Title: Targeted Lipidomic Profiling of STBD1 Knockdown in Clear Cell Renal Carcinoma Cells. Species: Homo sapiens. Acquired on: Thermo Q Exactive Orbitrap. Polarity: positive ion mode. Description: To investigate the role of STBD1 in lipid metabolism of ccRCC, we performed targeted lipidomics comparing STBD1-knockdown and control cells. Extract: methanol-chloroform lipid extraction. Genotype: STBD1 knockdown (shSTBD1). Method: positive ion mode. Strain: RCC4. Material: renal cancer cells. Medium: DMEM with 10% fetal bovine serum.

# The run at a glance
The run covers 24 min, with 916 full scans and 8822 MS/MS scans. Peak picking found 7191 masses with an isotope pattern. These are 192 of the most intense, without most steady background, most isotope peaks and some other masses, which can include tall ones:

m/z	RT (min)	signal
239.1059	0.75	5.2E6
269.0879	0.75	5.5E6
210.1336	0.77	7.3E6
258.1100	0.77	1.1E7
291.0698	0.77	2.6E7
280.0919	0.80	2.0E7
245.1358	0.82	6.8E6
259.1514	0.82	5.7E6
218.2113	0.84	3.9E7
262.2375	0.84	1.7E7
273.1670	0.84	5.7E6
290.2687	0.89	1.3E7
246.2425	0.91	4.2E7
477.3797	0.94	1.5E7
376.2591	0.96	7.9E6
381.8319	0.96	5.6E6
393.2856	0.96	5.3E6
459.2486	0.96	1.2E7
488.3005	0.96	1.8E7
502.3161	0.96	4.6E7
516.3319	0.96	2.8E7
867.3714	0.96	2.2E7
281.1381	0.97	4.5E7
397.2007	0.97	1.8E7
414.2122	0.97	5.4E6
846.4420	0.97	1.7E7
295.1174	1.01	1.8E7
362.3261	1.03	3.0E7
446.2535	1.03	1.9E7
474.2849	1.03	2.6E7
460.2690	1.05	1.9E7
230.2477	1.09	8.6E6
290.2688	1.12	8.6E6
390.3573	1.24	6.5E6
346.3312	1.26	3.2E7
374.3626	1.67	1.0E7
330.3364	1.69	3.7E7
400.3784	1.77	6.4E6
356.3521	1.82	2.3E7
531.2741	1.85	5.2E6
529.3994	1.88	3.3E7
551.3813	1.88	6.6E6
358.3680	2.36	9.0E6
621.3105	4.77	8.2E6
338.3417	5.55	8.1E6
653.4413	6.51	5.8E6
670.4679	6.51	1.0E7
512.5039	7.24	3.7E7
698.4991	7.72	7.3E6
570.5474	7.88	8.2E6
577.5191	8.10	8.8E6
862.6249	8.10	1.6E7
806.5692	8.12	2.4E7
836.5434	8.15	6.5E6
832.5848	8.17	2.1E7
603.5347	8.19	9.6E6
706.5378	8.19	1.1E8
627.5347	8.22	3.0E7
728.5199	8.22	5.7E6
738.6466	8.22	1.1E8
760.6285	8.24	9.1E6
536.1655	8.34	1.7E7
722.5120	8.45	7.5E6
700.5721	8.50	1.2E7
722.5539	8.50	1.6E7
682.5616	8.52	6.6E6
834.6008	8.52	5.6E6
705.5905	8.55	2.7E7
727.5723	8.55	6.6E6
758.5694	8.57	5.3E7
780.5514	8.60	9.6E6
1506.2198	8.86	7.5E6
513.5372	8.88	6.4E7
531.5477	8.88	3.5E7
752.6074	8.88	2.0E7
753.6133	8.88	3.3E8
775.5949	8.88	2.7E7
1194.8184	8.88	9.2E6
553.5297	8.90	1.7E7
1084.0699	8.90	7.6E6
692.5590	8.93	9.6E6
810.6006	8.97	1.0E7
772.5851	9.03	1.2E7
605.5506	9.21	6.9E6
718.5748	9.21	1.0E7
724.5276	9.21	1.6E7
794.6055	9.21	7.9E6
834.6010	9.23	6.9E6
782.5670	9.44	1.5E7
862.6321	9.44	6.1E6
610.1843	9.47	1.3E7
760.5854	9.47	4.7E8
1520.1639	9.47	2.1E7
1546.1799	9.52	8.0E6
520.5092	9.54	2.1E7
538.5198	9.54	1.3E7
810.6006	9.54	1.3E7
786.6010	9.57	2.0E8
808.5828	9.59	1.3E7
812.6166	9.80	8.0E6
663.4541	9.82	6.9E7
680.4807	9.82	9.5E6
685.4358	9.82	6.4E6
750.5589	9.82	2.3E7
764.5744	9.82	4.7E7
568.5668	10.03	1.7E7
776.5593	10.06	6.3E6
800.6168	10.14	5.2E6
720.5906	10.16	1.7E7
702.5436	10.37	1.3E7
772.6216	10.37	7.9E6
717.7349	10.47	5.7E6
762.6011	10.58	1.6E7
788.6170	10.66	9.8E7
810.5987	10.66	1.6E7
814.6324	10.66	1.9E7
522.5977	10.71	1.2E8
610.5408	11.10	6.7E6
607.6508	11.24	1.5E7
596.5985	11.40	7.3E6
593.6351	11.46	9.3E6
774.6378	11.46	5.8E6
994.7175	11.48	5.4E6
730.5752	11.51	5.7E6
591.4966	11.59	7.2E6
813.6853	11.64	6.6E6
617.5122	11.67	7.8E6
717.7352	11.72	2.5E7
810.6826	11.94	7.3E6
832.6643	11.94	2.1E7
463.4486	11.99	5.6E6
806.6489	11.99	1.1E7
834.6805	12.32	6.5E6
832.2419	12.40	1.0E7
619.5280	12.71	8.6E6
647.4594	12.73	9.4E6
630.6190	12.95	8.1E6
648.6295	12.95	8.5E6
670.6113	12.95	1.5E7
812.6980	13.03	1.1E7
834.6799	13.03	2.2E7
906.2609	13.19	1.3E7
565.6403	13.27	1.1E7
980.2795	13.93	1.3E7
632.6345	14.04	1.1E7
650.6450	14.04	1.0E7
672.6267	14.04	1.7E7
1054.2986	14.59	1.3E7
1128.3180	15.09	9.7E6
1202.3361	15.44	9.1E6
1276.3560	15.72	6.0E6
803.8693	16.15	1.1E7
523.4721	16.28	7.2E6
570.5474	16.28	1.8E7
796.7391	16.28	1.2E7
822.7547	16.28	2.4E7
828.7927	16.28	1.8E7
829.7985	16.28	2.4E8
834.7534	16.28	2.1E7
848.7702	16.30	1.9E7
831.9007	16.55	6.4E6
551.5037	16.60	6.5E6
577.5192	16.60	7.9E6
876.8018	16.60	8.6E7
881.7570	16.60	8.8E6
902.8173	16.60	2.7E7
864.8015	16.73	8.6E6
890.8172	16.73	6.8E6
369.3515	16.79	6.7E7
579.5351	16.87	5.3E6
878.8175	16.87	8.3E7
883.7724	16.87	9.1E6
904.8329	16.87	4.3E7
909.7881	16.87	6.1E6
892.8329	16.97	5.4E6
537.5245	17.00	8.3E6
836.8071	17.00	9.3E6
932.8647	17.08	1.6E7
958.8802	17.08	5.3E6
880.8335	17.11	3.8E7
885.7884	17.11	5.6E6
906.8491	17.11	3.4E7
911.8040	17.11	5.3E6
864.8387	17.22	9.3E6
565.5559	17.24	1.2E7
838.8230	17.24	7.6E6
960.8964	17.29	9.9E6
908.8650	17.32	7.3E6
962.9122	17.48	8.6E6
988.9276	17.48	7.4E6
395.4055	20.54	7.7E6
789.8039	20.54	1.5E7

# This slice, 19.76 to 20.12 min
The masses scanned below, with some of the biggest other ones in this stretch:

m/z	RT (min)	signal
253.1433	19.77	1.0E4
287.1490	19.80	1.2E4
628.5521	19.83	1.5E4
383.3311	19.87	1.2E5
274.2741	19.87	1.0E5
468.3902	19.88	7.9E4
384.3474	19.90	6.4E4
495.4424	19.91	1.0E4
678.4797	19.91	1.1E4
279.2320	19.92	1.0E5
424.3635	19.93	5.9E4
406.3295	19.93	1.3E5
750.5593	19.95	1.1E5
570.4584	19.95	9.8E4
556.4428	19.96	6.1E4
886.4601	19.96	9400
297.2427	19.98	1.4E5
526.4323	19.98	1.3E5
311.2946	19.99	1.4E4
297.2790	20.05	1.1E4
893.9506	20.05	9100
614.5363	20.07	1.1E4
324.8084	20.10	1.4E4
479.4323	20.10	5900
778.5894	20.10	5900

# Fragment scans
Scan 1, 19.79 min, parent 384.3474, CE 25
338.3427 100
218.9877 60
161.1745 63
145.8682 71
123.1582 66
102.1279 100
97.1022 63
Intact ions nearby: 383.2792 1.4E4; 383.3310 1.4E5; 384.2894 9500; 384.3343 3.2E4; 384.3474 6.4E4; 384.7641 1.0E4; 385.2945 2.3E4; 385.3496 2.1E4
The ion is C23H46NO3+.
Structure candidates for C23H45NO3 [M+H]+, most likely first:
- CCCCC(C)(CCCC)CCCCNC(=O)C(C)(C)CC(C)(C)C(=O)O, p=9%
- 5-(octadecylamino)-5-oxopentanoic acid, CCCCCCCCCCCCCCCCCCNC(=O)CCCC(=O)O, p=4%
- not listed, p=87%
Assigned peaks:
- 97.1022 C7H13+
- 102.1279 C6H16N+
- 338.3427 C22H44NO+ (CH2O2 lost)

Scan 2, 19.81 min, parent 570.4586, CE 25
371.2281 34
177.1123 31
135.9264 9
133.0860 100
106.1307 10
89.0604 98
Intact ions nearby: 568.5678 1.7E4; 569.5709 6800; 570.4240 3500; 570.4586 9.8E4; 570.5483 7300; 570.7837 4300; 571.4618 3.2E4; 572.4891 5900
C29H64NO9+; most likely C29H60O9 as [M+NH4]+. No structure assigned. Class: Organooxygen compounds.
Structure candidates for C29H60O9 [M+NH4]+, most likely first:
- CCCCCCCCCCCC(C)OCCOCCOCCOCCOCCOCCOCCOCCO, p=26%
- CCCCCCCCCCCCCOCCOCCOCCOCCOCCOCCOCCOCCO, p=14%
- CCCCCCCCCCC(CC)OCCOCCOCCOCCOCCOCCOCCOCCO (in silico), p=4%
- CCCCCCC(CCCCCC)OCCOCCOCCOCCOCCOCCOCCOCCO (in silico), p=3%
- not listed, p=53%
Assigned peaks:
- 89.0604 C4H9O2+
- 133.0860 C6H13O3+
- 177.1123 C8H17O4+

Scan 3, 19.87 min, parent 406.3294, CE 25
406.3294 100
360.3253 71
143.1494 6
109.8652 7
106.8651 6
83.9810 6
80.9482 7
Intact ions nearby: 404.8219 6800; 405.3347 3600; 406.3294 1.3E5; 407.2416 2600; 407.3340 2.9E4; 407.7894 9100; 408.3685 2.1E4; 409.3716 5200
Tentative composition C23H45NNaO3+. A better scan would help confirm this.
Structure candidates for C23H45NO3 [M+Na]+, most likely first:
- Serinolamide A, CCCCCCCCCCCCCC=CCCC(=O)N(C)C(CO)COC, p=14%
- not listed, p=86%
Assigned peaks:
- 360.3253 C22H43NNaO+ (CH2O2 lost)
- 406.3294 C23H45NNaO3+ precursor

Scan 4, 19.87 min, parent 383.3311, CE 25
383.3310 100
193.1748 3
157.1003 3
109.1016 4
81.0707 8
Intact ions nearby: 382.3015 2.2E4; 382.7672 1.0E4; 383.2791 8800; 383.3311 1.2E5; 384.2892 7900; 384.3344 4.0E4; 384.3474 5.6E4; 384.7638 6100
The ion is C27H43O+.
Assigned peaks:
- 81.0707 C6H9+
- 109.1016 C8H13+
- 383.3310 C27H43O+ precursor

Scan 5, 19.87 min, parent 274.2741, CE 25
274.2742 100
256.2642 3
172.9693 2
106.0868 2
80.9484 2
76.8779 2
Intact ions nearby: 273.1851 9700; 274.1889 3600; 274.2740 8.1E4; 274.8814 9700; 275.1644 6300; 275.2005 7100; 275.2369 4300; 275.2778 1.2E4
The ion is C16H36NO2+.
Structure candidates, most likely first:
- Lauryldiethanolamine, CCCCCCCCCCCCN(CCO)CCO as [M+H]+, p=34%
- Methyl pentadecanoate, CCCCCCCCCCCCCCC(=O)OC as [M+NH4]+, p=4%
- not listed, p=62%
Assigned peaks:
- 106.0868 C4H12NO2+
- 256.2642 C16H34NO+ (H2O lost)
- 274.2742 C16H36NO2+ precursor

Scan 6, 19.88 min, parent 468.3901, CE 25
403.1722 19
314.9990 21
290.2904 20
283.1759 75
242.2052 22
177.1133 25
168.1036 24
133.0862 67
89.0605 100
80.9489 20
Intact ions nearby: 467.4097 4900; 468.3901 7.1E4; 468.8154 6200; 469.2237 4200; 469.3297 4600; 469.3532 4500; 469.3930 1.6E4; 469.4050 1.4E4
Tentative composition C24H54NO7+. Class: Organooxygen compounds.
Assigned peaks:
- 168.1036 C9H14NO2+
- 242.2052 C18H26+•
- 283.1759 C12H27O7+

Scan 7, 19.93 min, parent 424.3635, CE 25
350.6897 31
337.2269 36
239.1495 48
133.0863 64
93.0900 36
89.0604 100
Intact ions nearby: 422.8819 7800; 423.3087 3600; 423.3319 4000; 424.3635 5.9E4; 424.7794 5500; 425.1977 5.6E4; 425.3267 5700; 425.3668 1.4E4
Likely Laureth-5, CCCCCCCCCCCCOCCOCCOCCOCCOCCO or a close isomer (C22H46O6, [M+NH4]+).
Structure candidates for C22H46O6 [M+NH4]+, most likely first:
- Laureth-5, CCCCCCCCCCCCOCCOCCOCCOCCOCCO, p=50%
- CCCCCCCCCCC(C)OCCOCCOCCOCCOCCO, p=6%
- not listed, p=44%
Assigned peaks:
- 239.1495 C10H23O6+

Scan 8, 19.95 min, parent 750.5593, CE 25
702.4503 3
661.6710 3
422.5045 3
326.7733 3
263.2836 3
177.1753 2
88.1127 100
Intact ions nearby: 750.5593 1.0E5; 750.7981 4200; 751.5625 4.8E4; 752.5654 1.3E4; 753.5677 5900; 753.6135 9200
Low-mass fragments fit 88.1127 C5H14N+. Tentative formulas, best first: C47H77NO4P+, score 0.13. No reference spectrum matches.

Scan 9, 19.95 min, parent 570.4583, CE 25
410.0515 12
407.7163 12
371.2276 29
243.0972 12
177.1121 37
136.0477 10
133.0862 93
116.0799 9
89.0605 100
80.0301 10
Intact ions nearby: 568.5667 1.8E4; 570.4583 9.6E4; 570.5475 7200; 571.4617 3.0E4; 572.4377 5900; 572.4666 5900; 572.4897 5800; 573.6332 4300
C29H64NO9+; most likely C29H60O9 as [M+NH4]+. No structure assigned.
Structure candidates for C29H60O9 [M+NH4]+, most likely first:
- CCCCCCCCCCCC(C)OCCOCCOCCOCCOCCOCCOCCOCCO, p=26%
- CCCCCCCCCCCCCOCCOCCOCCOCCOCCOCCOCCOCCO, p=14%
- CCCCCCCCCCC(CC)OCCOCCOCCOCCOCCOCCOCCOCCO (in silico), p=4%
- CCCCCCC(CCCCCC)OCCOCCOCCOCCOCCOCCOCCOCCO (in silico), p=3%
- not listed, p=53%
Assigned peaks:
- 89.0605 C4H9O2+
- 133.0862 C6H13O3+
- 177.1121 C8H17O4+

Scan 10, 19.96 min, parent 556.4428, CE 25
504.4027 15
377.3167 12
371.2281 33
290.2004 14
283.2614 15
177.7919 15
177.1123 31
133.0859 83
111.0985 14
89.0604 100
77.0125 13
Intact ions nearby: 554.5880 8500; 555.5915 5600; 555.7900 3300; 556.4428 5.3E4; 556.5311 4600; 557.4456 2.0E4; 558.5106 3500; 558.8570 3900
Likely Octaethylene glycol monododecyl ether, CCCCCCCCCCCCOCCOCCOCCOCCOCCOCCOCCOCCO or a close isomer (C28H58O9, [M+NH4]+). Class: Organooxygen compounds.
Assigned peaks:
- 89.0604 C4H9O2+
- 133.0859 C6H13O3+
- 177.1123 C8H17O4+

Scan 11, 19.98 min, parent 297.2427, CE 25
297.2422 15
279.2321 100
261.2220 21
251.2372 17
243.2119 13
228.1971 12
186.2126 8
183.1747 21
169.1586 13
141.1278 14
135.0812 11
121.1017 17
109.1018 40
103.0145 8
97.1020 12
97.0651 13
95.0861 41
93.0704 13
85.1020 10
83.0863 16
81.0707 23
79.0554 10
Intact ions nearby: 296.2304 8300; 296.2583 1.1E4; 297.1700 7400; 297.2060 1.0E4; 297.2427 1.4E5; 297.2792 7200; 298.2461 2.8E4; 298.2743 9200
The ion is C18H33O3+.
Assigned peaks:
- 79.0554 C6H7+
- 81.0707 C6H9+
- 83.0863 C6H11+
- 85.1020 C6H13+
- 93.0704 C7H9+
- 95.0861 C7H11+
- 97.0651 C6H9O+
- 97.1020 C7H13+
- 109.1018 C8H13+
- 121.1017 C9H13+
- 135.0812 C9H11O+
- 141.1278 C9H17O+
- 169.1586 C11H21O+
- 183.1747 C12H23O+
- 243.2119 C18H27+ (3 H2O lost)
- 261.2220 C18H29O+ (2 H2O lost)
- 297.2422 C18H33O3+ precursor

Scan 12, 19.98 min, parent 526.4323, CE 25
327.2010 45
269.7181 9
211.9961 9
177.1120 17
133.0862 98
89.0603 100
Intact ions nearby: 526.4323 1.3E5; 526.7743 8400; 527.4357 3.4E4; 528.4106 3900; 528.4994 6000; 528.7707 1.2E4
C27H60NO8+; most likely C27H56O8 as [M+NH4]+. No structure assigned.
Structure candidates for C27H56O8 [M+NH4]+, most likely first:
- CCCCCCCCCCCCCOCCOCCOCCOCCOCCOCCOCCO, p=19%
- CCCCCCCCCCCC(C)OCCOCCOCCOCCOCCOCCOCCO (in silico), p=10%
- not listed, p=71%

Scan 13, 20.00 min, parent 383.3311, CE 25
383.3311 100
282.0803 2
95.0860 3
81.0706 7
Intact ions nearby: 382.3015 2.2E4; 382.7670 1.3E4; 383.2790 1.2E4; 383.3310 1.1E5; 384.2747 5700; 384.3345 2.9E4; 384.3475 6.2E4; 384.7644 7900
The ion is C27H43O+.
Structure candidates, most likely first:
- 3,5-cholestadien-7-one, CC(C)CCCC(C)C1CCC2C3C(=O)C=C4C=CCCC4(C)C3CCC12C as [M+H]+, p=42%
- CC(C)CCCC(C)C1CCC2C3C(C=O)=C4C=CCCC4(C)C3CCC12C as [M+H]+, p=11%
- CC(C)CCCC(C)C1CCC2C3C(O)C4OC45CC(O)CCC5(C)C3CCC12C as [M+H-2H2O]+, p=6%
- not listed, p=41%
Assigned peaks:
- 81.0706 C6H9+
- 95.0860 C7H11+
- 383.3311 C27H43O+ precursor

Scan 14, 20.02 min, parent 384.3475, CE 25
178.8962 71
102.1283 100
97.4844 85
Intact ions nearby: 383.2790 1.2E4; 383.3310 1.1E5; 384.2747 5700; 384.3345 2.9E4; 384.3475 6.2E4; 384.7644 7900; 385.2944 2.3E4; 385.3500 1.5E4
Tentative composition C23H46NO3+. A better scan would help confirm this.

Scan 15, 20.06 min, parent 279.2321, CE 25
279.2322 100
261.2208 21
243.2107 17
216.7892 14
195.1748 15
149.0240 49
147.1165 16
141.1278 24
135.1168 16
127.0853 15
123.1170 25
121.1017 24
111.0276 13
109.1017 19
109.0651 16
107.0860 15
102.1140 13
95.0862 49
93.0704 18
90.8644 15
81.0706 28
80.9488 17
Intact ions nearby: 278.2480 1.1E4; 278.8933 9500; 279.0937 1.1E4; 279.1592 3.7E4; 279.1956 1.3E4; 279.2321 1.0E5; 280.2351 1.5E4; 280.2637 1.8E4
The ion is C18H31O2+.
Assigned peaks:
- 81.0706 C6H9+
- 93.0704 C7H9+
- 95.0862 C7H11+
- 107.0860 C8H11+
- 109.0651 C7H9O+
- 109.1017 C8H13+
- 121.1017 C9H13+
- 123.1170 C9H15+
- 135.1168 C10H15+
- 141.1278 C9H17O+
- 195.1748 C13H23O+ (C5H8O lost)
- 279.2322 C18H31O2+ precursor

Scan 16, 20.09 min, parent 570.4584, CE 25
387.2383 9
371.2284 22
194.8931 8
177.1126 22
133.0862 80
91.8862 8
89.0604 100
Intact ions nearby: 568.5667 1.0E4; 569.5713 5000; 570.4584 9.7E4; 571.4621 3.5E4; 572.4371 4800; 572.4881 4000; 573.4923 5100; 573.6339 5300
C29H64NO9+; most likely C29H60O9 as [M+NH4]+. No structure assigned. Class: Organooxygen compounds.
Structure candidates for C29H60O9 [M+NH4]+, most likely first:
- CCCCCCCCCCCC(C)OCCOCCOCCOCCOCCOCCOCCOCCO, p=26%
- CCCCCCCCCCCCCOCCOCCOCCOCCOCCOCCOCCOCCO, p=14%
- CCCCCCCCCCC(CC)OCCOCCOCCOCCOCCOCCOCCOCCO (in silico), p=4%
- CCCCCCC(CCCCCC)OCCOCCOCCOCCOCCOCCOCCOCCO (in silico), p=3%
- not listed, p=53%
Assigned peaks:
- 89.0604 C4H9O2+
- 133.0862 C6H13O3+
- 177.1126 C8H17O4+
- 371.2284 C16H35O9+

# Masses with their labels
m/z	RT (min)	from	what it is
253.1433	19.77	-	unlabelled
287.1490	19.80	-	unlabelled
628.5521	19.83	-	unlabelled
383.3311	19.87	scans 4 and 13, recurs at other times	C27H43O+ (perhaps background, or a peak's tail)
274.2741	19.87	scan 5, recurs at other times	C16H36NO2+ (perhaps background, or a peak's tail)
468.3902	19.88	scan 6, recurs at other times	tentatively C24H54NO7+ (perhaps background, or a peak's tail)
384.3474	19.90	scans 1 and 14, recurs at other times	C23H46NO3+ (perhaps background, or a peak's tail)
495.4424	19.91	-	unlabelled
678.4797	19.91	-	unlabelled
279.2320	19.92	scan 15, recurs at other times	C18H31O2+ (perhaps background, or a peak's tail)
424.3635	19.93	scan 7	likely Laureth-5 or an isomer, C22H46O6 [M+NH4]+, usually a lab contaminant
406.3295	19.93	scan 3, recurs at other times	tentatively C23H45NNaO3+ (perhaps background, or a peak's tail)
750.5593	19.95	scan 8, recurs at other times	unlabelled (perhaps background, or a peak's tail)
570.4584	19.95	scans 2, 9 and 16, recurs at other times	probably C29H60O9 [M+NH4]+ (perhaps background, or a peak's tail)
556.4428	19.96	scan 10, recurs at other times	likely Octaethylene glycol monododecyl ether or an isomer, C28H58O9 [M+NH4]+, usually a lab contaminant (perhaps background, or a peak's tail)
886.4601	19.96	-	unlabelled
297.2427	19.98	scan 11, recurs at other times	C18H33O3+ (perhaps background, or a peak's tail)
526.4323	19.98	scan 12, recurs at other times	probably C27H56O8 [M+NH4]+ (perhaps background, or a peak's tail)
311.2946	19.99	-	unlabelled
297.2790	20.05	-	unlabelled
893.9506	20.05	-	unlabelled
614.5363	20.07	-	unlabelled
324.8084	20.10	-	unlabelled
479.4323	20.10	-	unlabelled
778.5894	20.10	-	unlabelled